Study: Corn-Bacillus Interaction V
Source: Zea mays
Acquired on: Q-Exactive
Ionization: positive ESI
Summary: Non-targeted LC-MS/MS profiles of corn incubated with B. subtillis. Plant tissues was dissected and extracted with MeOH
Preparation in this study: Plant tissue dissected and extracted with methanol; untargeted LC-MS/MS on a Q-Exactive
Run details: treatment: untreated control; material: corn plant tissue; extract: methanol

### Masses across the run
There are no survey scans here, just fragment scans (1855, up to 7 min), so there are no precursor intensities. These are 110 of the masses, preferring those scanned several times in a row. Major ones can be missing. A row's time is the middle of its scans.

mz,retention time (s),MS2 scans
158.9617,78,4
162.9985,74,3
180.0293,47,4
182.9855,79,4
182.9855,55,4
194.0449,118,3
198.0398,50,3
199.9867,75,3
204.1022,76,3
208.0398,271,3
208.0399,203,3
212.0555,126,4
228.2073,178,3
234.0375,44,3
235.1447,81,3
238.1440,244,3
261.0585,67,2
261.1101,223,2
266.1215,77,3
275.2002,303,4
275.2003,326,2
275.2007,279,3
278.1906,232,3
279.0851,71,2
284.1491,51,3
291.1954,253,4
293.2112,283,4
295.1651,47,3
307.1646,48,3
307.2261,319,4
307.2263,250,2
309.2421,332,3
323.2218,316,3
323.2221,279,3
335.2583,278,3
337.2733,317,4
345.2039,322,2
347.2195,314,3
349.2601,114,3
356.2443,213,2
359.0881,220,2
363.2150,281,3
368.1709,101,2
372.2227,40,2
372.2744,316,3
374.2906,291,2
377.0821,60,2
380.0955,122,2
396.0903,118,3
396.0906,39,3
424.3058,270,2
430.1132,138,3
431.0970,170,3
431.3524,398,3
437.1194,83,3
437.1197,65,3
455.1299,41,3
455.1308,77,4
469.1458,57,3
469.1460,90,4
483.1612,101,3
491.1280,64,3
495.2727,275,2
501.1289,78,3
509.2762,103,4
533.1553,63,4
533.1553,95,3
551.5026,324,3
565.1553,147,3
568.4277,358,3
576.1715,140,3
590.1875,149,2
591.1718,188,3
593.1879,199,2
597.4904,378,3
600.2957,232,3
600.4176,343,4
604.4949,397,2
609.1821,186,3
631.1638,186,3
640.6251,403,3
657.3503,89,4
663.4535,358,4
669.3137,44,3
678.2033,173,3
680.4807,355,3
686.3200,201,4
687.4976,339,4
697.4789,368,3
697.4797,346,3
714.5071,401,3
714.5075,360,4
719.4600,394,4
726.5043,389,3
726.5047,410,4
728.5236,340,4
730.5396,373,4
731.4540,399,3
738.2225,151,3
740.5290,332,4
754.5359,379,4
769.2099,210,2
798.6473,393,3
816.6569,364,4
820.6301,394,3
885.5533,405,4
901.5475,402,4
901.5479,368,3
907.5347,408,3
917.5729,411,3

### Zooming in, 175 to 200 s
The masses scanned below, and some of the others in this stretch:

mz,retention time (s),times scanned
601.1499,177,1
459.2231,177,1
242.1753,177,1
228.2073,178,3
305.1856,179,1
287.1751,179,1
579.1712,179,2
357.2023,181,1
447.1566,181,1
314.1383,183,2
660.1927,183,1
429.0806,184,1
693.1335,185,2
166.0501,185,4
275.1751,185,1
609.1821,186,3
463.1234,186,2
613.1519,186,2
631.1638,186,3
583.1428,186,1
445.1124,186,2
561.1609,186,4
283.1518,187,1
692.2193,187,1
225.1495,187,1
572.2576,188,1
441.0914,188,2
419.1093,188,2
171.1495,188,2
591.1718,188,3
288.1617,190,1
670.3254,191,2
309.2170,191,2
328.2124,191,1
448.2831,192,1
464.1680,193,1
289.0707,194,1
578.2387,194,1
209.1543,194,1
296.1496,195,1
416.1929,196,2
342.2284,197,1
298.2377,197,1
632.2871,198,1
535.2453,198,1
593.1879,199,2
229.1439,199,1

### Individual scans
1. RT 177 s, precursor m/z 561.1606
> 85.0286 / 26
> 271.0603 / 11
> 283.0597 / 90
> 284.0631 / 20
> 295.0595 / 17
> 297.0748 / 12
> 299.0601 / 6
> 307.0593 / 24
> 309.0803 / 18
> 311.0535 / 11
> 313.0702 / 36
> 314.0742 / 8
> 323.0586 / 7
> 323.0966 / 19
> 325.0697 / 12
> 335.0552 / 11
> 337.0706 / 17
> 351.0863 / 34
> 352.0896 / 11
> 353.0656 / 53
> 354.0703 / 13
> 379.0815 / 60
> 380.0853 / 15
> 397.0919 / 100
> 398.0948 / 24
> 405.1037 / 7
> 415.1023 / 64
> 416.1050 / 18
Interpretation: [M+H]+ of C27H28O13: cassiaoccidentalin A, CC1OC(c2c(O)cc3oc(-c4ccc(O)cc4)cc(=O)c3c2O)C(OC2OC(C)C(O)C(O)C2O)C(=O)C1O, or an isomer much like it. (p = 0.92).
Ranked candidates for C27H28O13 [M+H]+:
- 0.17 cassiaoccidentalin A, CC1OC(c2c(O)cc3oc(-c4ccc(O)cc4)cc(=O)c3c2O)C(OC2OC(C)C(O)C(O)C2O)C(=O)C1O
- 0.04 CC1OC(c2c(O)cc(O)c3c(=O)cc(-c4ccc(O)cc4)oc23)C(OC2OC(C)C(O)C(O)C2O)C(=O)C1O
- 0.79 something else
Fragment ions:
- 85.0286 = C4H5O2+
- 271.0603 = C15H11O5+
- 283.0597 = C16H11O5+
- 295.0595 = C17H11O5+
- 297.0748 = C17H13O5+
- 299.0601 = C9H15O11+
- 307.0593 = C18H11O5+
- 313.0702 = C17H13O6+
- 323.0966 = C12H19O10+
- 325.0697 = C18H13O6+
- 335.0552 = C19H11O6+
- 337.0706 = C19H13O6+
- 351.0863 = C20H15O6+
- 353.0656 = C19H13O7+
- 379.0815 = C21H15O7+ (C6H14O6 lost)
- 397.0919 = C21H17O8+ (C6H12O5 lost)
- 405.1037 = C16H21O12+ (C11H8O lost)
- 415.1023 = C21H19O9+ (C6H10O4 lost)

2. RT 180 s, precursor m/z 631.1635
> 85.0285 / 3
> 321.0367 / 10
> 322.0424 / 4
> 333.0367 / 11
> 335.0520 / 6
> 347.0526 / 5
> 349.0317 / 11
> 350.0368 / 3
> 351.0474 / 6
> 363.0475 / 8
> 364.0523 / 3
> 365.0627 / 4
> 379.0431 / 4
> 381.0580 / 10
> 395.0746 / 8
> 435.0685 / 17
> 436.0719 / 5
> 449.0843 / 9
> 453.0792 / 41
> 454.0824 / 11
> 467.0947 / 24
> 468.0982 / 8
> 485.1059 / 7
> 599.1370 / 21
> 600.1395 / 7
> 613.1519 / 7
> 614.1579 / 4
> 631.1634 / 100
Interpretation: Ion C28H32NaO15+, likely [M+Na]+ of C28H32O15; structure open. (p = 0.97).
Fragment ions:
- 85.0285 = C4H5O2+
- 321.0367 = C16H10NaO6+
- 333.0367 = C17H10NaO6+
- 335.0520 = C17H12NaO6+
- 347.0526 = C18H12NaO6+
- 349.0317 = C17H10NaO7+
- 351.0474 = C17H12NaO7+
- 363.0475 = C18H12NaO7+
- 365.0627 = C18H14NaO7+
- 379.0431 = C18H12NaO8+
- 381.0580 = C18H14NaO8+
- 395.0746 = C19H16NaO8+
- 435.0685 = C21H16NaO9+ (C7H16O6 lost)
- 449.0843 = C22H18NaO9+ (C6H14O6 lost)
- 453.0792 = C21H18NaO10+ (C7H14O5 lost)
- 467.0947 = C22H20NaO10+ (C6H12O5 lost)
- 485.1059 = C22H22NaO11+ (C6H10O4 lost)
- 599.1370 = C27H28NaO14+ (CH4O lost)
- 613.1519 = C28H30NaO14+ (H2O lost)
- 631.1634 = C28H32NaO15+ precursor

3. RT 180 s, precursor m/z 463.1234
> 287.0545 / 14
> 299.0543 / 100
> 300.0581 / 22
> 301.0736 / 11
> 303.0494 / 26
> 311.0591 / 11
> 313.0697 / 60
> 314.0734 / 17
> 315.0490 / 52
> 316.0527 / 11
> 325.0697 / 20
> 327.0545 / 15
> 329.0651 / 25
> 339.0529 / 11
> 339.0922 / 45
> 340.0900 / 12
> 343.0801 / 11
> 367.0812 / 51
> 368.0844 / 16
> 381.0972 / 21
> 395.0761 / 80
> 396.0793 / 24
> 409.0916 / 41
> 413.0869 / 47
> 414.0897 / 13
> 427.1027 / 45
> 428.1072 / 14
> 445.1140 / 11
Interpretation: Ion formula C22H23O11+; adduct and structure open. (p = 0.99).
Fragment ions:
- 287.0545 = C15H11O6+ (C7H12O5 lost)
- 299.0543 = C16H11O6+ (C6H12O5 lost)
- 303.0494 = C15H11O7+ (C7H12O4 lost)
- 313.0697 = C17H13O6+ (C5H10O5 lost)
- 315.0490 = C16H11O7+ (C6H12O4 lost)
- 325.0697 = C18H13O6+ (C4H10O5 lost)
- 329.0651 = C17H13O7+ (C5H10O4 lost)
- 343.0801 = C18H15O7+ (C4H8O4 lost)
- 367.0812 = C20H15O7+
- 381.0972 = C21H17O7+
- 395.0761 = C21H15O8+
- 409.0916 = C22H17O8+ (3 H2O lost)
- 413.0869 = C21H17O9+
- 427.1027 = C22H19O9+ (2 H2O lost)
- 445.1140 = C22H21O10+ (H2O lost)

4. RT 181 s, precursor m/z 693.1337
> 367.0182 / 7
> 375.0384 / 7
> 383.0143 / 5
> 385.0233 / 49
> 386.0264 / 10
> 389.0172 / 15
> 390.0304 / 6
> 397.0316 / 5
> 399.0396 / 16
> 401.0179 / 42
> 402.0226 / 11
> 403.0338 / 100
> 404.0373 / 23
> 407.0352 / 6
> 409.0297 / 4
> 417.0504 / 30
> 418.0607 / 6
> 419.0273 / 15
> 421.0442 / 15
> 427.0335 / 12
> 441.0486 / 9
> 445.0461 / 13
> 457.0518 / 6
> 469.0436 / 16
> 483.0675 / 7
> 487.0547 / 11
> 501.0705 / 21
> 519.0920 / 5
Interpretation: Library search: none. Formula: undetermined.

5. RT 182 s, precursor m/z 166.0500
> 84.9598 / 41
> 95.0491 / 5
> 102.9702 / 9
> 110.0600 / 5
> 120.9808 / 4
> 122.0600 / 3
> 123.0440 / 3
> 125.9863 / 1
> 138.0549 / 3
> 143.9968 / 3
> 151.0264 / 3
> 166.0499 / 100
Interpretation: Likely calcium adduct ion: CaC2H12N3O3+. (p = 0.59)

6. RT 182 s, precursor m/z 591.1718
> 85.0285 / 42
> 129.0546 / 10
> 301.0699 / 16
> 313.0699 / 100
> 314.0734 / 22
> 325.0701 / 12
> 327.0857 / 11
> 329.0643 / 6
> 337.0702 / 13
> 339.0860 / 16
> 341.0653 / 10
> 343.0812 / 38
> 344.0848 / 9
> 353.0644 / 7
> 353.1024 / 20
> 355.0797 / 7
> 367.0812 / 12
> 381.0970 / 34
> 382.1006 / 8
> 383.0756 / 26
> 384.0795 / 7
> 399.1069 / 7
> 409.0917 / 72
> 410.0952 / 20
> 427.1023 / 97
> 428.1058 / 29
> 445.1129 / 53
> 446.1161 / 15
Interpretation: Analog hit: Cassiaoccidentalin A | CC1OC(c2c(O)cc3oc(-c4ccc(O)cc4)cc(=O)c3c2O)C(OC2OC(C)C(O)C(O)C2O)C(=O)C1O | [M+H]+ | delta +30.0106 | +CH2O. So [M+H]+ of C28H30O14. The scaffold is a hypothesis.
Fragment ions:
- 85.0285 = C4H5O2+
- 129.0546 = C6H9O3+
- 301.0699 = C16H13O6+
- 313.0699 = C17H13O6+
- 325.0701 = C18H13O6+
- 327.0857 = C18H15O6+
- 329.0643 = C17H13O7+
- 337.0702 = C19H13O6+
- 339.0860 = C19H15O6+
- 341.0653 = C18H13O7+
- 343.0812 = C18H15O7+
- 353.0644 = C19H13O7+
- 353.1024 = C20H17O6+
- 367.0812 = C20H15O7+
- 381.0970 = C21H17O7+
- 383.0756 = C20H15O8+
- 399.1069 = C21H19O8+ (C7H12O6 lost)
- 409.0917 = C22H17O8+ (C6H14O6 lost)
- 427.1023 = C22H19O9+ (C6H12O5 lost)
- 445.1129 = C22H21O10+ (C6H10O4 lost)

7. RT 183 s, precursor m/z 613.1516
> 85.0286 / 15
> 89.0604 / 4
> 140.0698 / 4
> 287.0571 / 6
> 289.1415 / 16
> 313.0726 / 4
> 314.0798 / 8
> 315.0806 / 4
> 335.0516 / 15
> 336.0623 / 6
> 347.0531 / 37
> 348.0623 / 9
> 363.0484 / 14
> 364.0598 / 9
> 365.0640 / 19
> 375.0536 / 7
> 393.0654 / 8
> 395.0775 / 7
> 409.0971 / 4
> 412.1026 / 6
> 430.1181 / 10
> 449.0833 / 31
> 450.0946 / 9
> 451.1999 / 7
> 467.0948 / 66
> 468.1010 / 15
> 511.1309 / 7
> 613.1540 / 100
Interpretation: Comes out with scan 6, and the two masses fit one molecule, C28H30O14, as [M+H]+ there and [M+Na]+ here. [M+Na]+ of C28H30O14; a weak lead is 3'-O-Methylmaysin, COc1cc(-c2cc(=O)c3c(O)c(C4OC(C)C(=O)C(O)C4OC4OC(C)C(O)C(O)C4O)c(O)cc3o2)ccc1O or something close to it. (p = 0.50).
Fragment ions:
- 85.0286 = C4H5O2+
- 89.0604 = C4H9O2+
- 289.1415 = C15H22NaO4+
- 314.0798 = C17H14O6+•
- 335.0516 = C17H12NaO6+
- 347.0531 = C18H12NaO6+
- 348.0623 = C20H12O6+•
- 363.0484 = C18H12NaO7+
- 365.0640 = C18H14NaO7+
- 375.0536 = C12H16NaO12+
- 395.0775 = C21H15O8+
- 449.0833 = C22H18NaO9+ (C6H12O5 lost)
- 467.0948 = C22H20NaO10+ (C6H10O4 lost)
- 613.1540 = C28H30NaO14+ precursor

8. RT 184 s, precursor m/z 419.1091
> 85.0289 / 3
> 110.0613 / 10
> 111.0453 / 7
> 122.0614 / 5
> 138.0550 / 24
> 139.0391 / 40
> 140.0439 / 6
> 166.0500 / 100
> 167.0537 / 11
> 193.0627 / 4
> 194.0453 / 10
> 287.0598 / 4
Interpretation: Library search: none. Formula: undetermined. By mass alone: 139.0391 C7H7O3+, 138.0550 C7H8NO2+.

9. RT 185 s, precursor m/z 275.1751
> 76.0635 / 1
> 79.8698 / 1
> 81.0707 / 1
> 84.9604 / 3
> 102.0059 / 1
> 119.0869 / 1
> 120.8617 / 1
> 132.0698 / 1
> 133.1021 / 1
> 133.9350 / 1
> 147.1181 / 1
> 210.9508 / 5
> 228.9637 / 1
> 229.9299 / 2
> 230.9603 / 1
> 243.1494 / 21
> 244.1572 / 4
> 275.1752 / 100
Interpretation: Best ion formula, uncertain: C16H23N2O2+. This ion alone may not settle the call. (p = 0.68).
Fragment ions:
- 243.1494 = C15H19N2O+ (CH4O lost)
- 244.1572 = C15H20N2O+•
- 275.1752 = C16H23N2O2+ precursor

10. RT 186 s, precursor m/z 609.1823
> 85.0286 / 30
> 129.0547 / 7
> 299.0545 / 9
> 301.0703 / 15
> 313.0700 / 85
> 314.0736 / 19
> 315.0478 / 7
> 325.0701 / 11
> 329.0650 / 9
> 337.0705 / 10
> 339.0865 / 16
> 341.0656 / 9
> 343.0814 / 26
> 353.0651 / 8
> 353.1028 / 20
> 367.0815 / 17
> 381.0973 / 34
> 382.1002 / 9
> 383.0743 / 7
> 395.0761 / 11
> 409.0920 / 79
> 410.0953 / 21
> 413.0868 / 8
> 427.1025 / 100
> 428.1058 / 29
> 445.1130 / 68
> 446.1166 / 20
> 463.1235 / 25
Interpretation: Appears at about the same time as scan 2, and the two masses fit one molecule, C28H32O15, as [M+Na]+ there and [M+H]+ here. So this ion is probably C28H33O15+.
Fragment ions:
- 129.0547 = C6H9O3+
- 313.0700 = C17H13O6+
- 325.0701 = C18H13O6+
- 337.0705 = C19H13O6+
- 343.0814 = C18H15O7+
- 353.1028 = C20H17O6+
- 367.0815 = C20H15O7+
- 381.0973 = C21H17O7+
- 427.1025 = C22H19O9+ (C6H14O6 lost)
- 445.1130 = C22H21O10+ (C6H12O5 lost)
- 463.1235 = C22H23O11+ (C6H10O4 lost)

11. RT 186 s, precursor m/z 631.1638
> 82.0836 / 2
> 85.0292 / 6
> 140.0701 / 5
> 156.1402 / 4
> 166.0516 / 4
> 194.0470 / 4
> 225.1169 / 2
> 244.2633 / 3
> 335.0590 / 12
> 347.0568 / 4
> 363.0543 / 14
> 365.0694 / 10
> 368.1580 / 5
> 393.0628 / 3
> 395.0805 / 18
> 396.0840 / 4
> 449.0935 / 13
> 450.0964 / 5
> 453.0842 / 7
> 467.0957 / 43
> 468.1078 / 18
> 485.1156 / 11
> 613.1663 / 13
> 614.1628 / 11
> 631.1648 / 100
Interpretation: [M+Na]+ of C28H32O15; a weak lead is COc1cc(-c2cc(=O)c3c(O)c(C4OC(CO)C(O)C(O)C4OC4OC(C)C(O)C(O)C4O)c(O)cc3o2)ccc1O or something close to it. (p = 0.52).
Fragment ions:
- 85.0292 = C4H5O2+
- 335.0590 = C10H16NaO11+
- 347.0568 = C20H11O6+
- 363.0543 = C11H16NaO12+
- 365.0694 = C11H18NaO12+
- 368.1580 = C20H25NaO5+•
- 393.0628 = C12H18NaO13+
- 449.0935 = C17H21O14+ (C11H11NaO lost)
- 453.0842 = C14H22NaO15+ (C14H10 lost)
- 467.0957 = C22H20NaO10+ (C6H12O5 lost)
- 614.1628 = C28H31NaO14+•
- 631.1648 = C28H32NaO15+ precursor

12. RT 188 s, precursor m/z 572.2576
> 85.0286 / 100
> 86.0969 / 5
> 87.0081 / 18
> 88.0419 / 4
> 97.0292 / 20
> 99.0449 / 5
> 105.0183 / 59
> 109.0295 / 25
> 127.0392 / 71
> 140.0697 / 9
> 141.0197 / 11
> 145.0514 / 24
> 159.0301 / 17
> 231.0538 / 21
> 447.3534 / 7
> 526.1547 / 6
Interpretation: Ion formula C23H42NO15+; adduct and structure open. (p = 0.99).
Fragment ions:
- 85.0286 = C4H5O2+
- 87.0081 = C3H3O3+
- 97.0292 = C5H5O2+
- 99.0449 = C5H7O2+
- 105.0183 = C3H5O4+
- 109.0295 = C6H5O2+
- 127.0392 = C6H7O3+
- 231.0538 = C12H9NO4+•

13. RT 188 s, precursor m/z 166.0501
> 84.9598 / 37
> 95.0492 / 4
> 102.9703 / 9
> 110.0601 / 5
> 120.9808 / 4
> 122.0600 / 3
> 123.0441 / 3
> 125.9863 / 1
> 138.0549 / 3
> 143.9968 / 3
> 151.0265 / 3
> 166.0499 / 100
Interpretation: Likely calcium adduct ion: CaC2H12N3O3+. (p = 0.59)

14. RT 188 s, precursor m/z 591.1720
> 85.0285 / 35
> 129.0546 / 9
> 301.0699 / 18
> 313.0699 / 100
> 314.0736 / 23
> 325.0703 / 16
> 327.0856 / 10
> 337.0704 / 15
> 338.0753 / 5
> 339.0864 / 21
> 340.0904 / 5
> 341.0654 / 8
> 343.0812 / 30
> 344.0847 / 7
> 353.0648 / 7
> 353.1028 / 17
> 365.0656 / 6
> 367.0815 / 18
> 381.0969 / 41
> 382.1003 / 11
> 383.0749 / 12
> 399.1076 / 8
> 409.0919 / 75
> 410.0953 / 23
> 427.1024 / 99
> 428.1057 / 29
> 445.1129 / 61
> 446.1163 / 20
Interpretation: Comes out with scan 7, and together they fit one molecule, C28H30O14, as [M+Na]+ there and [M+H]+ here. So this ion is probably C28H31O14+.
Fragment ions:
- 85.0285 = C4H5O2+
- 129.0546 = C6H9O3+
- 301.0699 = C16H13O6+
- 313.0699 = C17H13O6+
- 325.0703 = C18H13O6+
- 327.0856 = C18H15O6+
- 337.0704 = C19H13O6+
- 339.0864 = C19H15O6+
- 341.0654 = C18H13O7+
- 343.0812 = C18H15O7+
- 353.0648 = C19H13O7+
- 353.1028 = C20H17O6+
- 365.0656 = C20H13O7+
- 367.0815 = C20H15O7+
- 381.0969 = C21H17O7+
- 383.0749 = C20H15O8+
- 399.1076 = C21H19O8+ (C7H12O6 lost)
- 409.0919 = C22H17O8+ (C6H14O6 lost)
- 427.1024 = C22H19O9+ (C6H12O5 lost)
- 445.1129 = C22H21O10+ (C6H10O4 lost)

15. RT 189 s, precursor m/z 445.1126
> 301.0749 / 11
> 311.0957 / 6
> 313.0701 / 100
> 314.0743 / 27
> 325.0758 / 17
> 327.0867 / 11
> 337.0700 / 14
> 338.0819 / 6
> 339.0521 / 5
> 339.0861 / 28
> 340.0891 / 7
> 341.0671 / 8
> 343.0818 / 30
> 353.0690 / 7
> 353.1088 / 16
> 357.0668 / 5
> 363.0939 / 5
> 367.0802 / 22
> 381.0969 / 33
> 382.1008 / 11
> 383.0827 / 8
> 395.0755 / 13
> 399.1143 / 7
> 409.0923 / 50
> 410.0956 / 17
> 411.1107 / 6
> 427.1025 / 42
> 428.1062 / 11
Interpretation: Ion C22H21O10+, likely [M+H]+ of C22H20O10; structure open. (p = 0.75).
Fragment ions:
- 313.0701 = C17H13O6+ (C5H8O4 lost)
- 327.0867 = C18H15O6+ (C4H6O4 lost)
- 337.0700 = C19H13O6+ (C3H8O4 lost)
- 339.0861 = C19H15O6+ (C3H6O4 lost)
- 341.0671 = C18H13O7+ (C4H8O3 lost)
- 343.0818 = C18H15O7+ (C4H6O3 lost)
- 367.0802 = C20H15O7+ (C2H6O3 lost)
- 381.0969 = C21H17O7+ (CH2O2 + H2O lost)
- 395.0755 = C21H15O8+
- 409.0923 = C22H17O8+ (2 H2O lost)
- 427.1025 = C22H19O9+ (H2O lost)

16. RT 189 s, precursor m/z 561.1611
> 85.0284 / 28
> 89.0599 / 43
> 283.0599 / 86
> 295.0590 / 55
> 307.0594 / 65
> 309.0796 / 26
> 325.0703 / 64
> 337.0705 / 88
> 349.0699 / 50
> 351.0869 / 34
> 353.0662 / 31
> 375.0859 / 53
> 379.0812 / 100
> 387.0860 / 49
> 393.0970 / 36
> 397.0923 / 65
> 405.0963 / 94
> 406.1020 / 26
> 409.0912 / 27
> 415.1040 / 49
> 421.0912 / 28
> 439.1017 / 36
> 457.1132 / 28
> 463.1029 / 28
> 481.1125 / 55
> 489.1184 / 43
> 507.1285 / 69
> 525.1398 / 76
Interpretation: Likely cassiaoccidentalin A, CC1OC(c2c(O)cc3oc(-c4ccc(O)cc4)cc(=O)c3c2O)C(OC2OC(C)C(O)C(O)C2O)C(=O)C1O or a close isomer (C27H28O13, [M+H]+). (p = 0.73). Class: Flavonoids.
Fragment ions:
- 85.0284 = C4H5O2+
- 89.0599 = C4H9O2+
- 283.0599 = C16H11O5+
- 295.0590 = C17H11O5+
- 307.0594 = C18H11O5+
- 325.0703 = C18H13O6+
- 337.0705 = C19H13O6+
- 349.0699 = C20H13O6+
- 351.0869 = C20H15O6+
- 353.0662 = C19H13O7+
- 379.0812 = C21H15O7+ (C6H14O6 lost)
- 393.0970 = C22H17O7+ (C5H12O6 lost)
- 397.0923 = C21H17O8+ (C6H12O5 lost)
- 409.0912 = C22H17O8+ (C5H12O5 lost)
- 415.1040 = C21H19O9+ (C6H10O4 lost)
- 439.1017 = C23H19O9+ (C4H10O4 lost)
- 457.1132 = C23H21O10+ (C4H8O3 lost)
- 463.1029 = C25H19O9+
- 481.1125 = C25H21O10+
- 489.1184 = C27H21O9+
- 507.1285 = C27H23O10+ (3 H2O lost)
- 525.1398 = C27H25O11+ (2 H2O lost)

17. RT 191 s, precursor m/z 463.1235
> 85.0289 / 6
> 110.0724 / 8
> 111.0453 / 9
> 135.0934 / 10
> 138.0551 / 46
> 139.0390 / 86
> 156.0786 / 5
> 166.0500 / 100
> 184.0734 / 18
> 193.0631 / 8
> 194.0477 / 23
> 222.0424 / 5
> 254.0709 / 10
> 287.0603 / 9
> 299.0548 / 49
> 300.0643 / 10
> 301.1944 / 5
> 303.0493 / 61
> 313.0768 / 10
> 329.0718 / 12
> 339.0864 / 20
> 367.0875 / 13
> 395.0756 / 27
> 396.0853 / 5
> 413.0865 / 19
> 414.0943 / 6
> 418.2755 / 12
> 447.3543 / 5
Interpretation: Ion formula C22H23O11+; adduct and structure open. (p = 1.00).
Fragment ions:
- 85.0289 = C4H5O2+
- 139.0390 = C7H7O3+
- 287.0603 = C8H15O11+ (C14H8 lost)
- 299.0548 = C16H11O6+ (C6H12O5 lost)
- 300.0643 = C16H12O6+•
- 303.0493 = C15H11O7+ (C7H12O4 lost)
- 313.0768 = C10H17O11+ (C12H6 lost)
- 339.0864 = C19H15O6+ (C3H8O5 lost)
- 395.0756 = C21H15O8+
- 413.0865 = C21H17O9+

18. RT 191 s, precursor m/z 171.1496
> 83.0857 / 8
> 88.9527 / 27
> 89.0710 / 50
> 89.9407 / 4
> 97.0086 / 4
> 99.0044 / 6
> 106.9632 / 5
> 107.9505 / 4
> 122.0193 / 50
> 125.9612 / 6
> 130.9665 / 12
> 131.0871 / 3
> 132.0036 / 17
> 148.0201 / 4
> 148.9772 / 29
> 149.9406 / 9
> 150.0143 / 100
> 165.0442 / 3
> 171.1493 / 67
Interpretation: Best ion formula, uncertain: C9H19N2O+. The call may need more than this one scan. Some main peaks are unassigned, so the spectrum may be mixed.

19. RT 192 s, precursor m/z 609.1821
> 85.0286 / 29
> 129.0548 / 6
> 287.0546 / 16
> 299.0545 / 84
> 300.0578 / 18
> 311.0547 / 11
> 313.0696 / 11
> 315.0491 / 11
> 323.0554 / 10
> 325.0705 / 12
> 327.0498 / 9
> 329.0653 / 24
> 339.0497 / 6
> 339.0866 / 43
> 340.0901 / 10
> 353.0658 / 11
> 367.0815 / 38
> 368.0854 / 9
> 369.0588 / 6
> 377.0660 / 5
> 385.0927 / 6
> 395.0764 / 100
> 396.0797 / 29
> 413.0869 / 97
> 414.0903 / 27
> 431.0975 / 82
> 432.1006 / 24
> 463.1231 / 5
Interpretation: Appears at about the same time as scan 11, and the two masses fit one molecule, C28H32O15, as [M+Na]+ there and [M+H]+ here. The ion is then C28H33O15+.
Fragment ions:
- 85.0286 = C4H5O2+
- 129.0548 = C6H9O3+
- 287.0546 = C15H11O6+
- 299.0545 = C16H11O6+
- 311.0547 = C17H11O6+
- 313.0696 = C17H13O6+
- 315.0491 = C16H11O7+
- 323.0554 = C18H11O6+
- 325.0705 = C18H13O6+
- 327.0498 = C17H11O7+
- 329.0653 = C17H13O7+
- 339.0497 = C18H11O7+
- 339.0866 = C19H15O6+
- 353.0658 = C19H13O7+
- 367.0815 = C20H15O7+
- 385.0927 = C20H17O8+
- 413.0869 = C21H17O9+ (C7H16O6 lost)
- 431.0975 = C21H19O10+ (C7H14O5 lost)
- 463.1231 = C22H23O11+ (C6H10O4 lost)

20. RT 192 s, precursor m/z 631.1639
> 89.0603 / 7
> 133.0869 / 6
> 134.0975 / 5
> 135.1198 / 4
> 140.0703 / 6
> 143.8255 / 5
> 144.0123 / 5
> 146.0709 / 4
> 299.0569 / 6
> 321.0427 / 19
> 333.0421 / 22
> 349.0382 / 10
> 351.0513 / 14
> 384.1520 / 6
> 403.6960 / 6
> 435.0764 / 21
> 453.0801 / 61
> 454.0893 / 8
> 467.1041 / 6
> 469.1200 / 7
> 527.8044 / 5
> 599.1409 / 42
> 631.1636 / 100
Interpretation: Best ion formula, uncertain: C28H32NaO15+. This scan alone may not settle the call. (p = 0.81).
Fragment ions:
- 89.0603 = C4H9O2+
- 133.0869 = C6H13O3+
- 321.0427 = C9H14NaO11+
- 333.0421 = C10H14NaO11+
- 349.0382 = C10H14NaO12+
- 351.0513 = C19H11O7+
- 453.0801 = C21H18NaO10+ (C7H14O5 lost)
- 454.0893 = C21H19NaO10+•
- 467.1041 = C17H23O15+ (C11H9Na lost)
- 469.1200 = C17H25O15+ (C11H7Na lost)
- 631.1636 = C28H32NaO15+ precursor

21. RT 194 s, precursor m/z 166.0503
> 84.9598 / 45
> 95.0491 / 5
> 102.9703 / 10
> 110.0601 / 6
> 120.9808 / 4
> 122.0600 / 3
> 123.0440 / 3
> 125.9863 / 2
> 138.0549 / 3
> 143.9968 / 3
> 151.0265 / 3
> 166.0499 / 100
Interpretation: Likely calcium adduct ion: CaC2H12N3O3+. (p = 0.59)

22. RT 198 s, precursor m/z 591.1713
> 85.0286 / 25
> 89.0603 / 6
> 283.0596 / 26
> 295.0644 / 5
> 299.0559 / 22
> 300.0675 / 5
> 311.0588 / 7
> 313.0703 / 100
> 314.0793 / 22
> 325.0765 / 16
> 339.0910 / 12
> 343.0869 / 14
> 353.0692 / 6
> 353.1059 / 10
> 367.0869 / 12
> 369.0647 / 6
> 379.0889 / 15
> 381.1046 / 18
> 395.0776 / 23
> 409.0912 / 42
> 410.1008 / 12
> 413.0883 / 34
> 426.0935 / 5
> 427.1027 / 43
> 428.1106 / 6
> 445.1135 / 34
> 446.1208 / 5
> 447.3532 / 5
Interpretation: This mass peaks at the same time as that of scan 7, and together they fit one molecule, C28H30O14, as [M+Na]+ there and [M+H]+ here. The ion is then C28H31O14+.
Fragment ions:
- 85.0286 = C4H5O2+
- 89.0603 = C4H9O2+
- 283.0596 = C16H11O5+
- 299.0559 = C16H11O6+
- 313.0703 = C17H13O6+
- 314.0793 = C17H14O6+•
- 325.0765 = C11H17O11+
- 339.0910 = C12H19O11+
- 343.0869 = C11H19O12+
- 367.0869 = C13H19O12+
- 379.0889 = C14H19O12+
- 381.1046 = C14H21O12+
- 395.0776 = C21H15O8+ (C7H16O6 lost)
- 409.0912 = C22H17O8+ (C6H14O6 lost)
- 410.1008 = C22H18O8+•
- 413.0883 = C21H17O9+ (C7H14O5 lost)
- 427.1027 = C22H19O9+ (C6H12O5 lost)
- 445.1135 = C22H21O10+ (C6H10O4 lost)

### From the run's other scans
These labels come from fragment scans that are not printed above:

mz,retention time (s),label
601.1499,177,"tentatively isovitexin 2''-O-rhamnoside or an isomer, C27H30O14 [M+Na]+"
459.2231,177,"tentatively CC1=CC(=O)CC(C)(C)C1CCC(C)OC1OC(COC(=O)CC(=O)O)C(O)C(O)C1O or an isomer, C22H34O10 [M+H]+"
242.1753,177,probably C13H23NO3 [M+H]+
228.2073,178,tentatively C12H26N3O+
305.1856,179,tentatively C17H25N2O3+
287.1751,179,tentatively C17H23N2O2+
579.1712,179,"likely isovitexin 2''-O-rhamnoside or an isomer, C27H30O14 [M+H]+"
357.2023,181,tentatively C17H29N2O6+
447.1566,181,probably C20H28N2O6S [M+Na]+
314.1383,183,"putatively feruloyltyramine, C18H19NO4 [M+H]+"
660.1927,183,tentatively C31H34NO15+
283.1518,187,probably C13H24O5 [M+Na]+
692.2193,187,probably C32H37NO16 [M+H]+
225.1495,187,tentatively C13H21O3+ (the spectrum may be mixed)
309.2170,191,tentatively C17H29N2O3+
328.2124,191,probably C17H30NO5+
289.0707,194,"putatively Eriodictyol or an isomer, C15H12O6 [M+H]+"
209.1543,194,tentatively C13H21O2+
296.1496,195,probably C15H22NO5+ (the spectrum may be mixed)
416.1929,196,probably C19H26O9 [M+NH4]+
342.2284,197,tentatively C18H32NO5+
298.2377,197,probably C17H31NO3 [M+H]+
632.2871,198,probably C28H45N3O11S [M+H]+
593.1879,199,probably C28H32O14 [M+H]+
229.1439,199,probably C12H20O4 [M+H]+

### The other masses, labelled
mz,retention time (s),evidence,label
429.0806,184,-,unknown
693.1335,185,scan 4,unknown
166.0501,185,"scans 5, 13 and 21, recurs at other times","probably a calcium adduct ion (perhaps background, or a peak's tail)"
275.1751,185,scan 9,tentatively C16H23N2O2+
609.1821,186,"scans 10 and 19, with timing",probably [M+H]+ of the molecule that gives 631.1638 (C28H32O15)
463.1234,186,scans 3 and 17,C22H23O11+
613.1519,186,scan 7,"tentatively 3'-O-Methylmaysin or an isomer, C28H30O14 [M+Na]+"
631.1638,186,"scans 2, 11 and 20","tentatively COc1cc(-c2cc(=O)c3c(O)c(C4OC(CO)C(O)C(O)C4OC4OC(C)C(O)C(O)C4O)c(O)cc3o2)ccc1O or an isomer, C28H32O15 [M+Na]+"
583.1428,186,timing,probably [M+Na]+ of the molecule that gives 561.1609 (cassiaoccidentalin A or an isomer)
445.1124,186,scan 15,probably C22H20O10 [M+H]+
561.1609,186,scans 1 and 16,"cassiaoccidentalin A or an isomer, C27H28O13 [M+H]+"
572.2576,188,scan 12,C23H42NO15+
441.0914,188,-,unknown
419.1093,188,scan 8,unknown
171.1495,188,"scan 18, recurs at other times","tentatively C9H19N2O+ (the spectrum may be mixed) (perhaps background, or a peak's tail)"
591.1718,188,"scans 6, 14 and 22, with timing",probably [M+H]+ of the molecule that gives 613.1519 (tentatively 3'-O-Methylmaysin or an isomer)
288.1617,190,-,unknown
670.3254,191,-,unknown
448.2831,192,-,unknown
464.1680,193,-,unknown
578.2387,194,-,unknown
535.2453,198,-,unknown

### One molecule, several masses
- At 186 s, 2 masses probably come from one molecule, tentatively 3'-O-Methylmaysin or an isomer (C28H30O14): 613.1519 [M+Na]+ and 591.1718 [M+H]+.
- At 186 s, 2 masses probably come from one molecule, tentatively COc1cc(-c2cc(=O)c3c(O)c(C4OC(CO)C(O)C(O)C4OC4OC(C)C(O)C(O)C4O)c(O)cc3o2)ccc1O or an isomer (C28H32O15): 631.1638 [M+Na]+ and 609.1821 [M+H]+.
- At 186 s, 2 masses probably come from one molecule, cassiaoccidentalin A or an isomer (C27H28O13): 561.1609 [M+H]+ and 583.1428 [M+Na]+.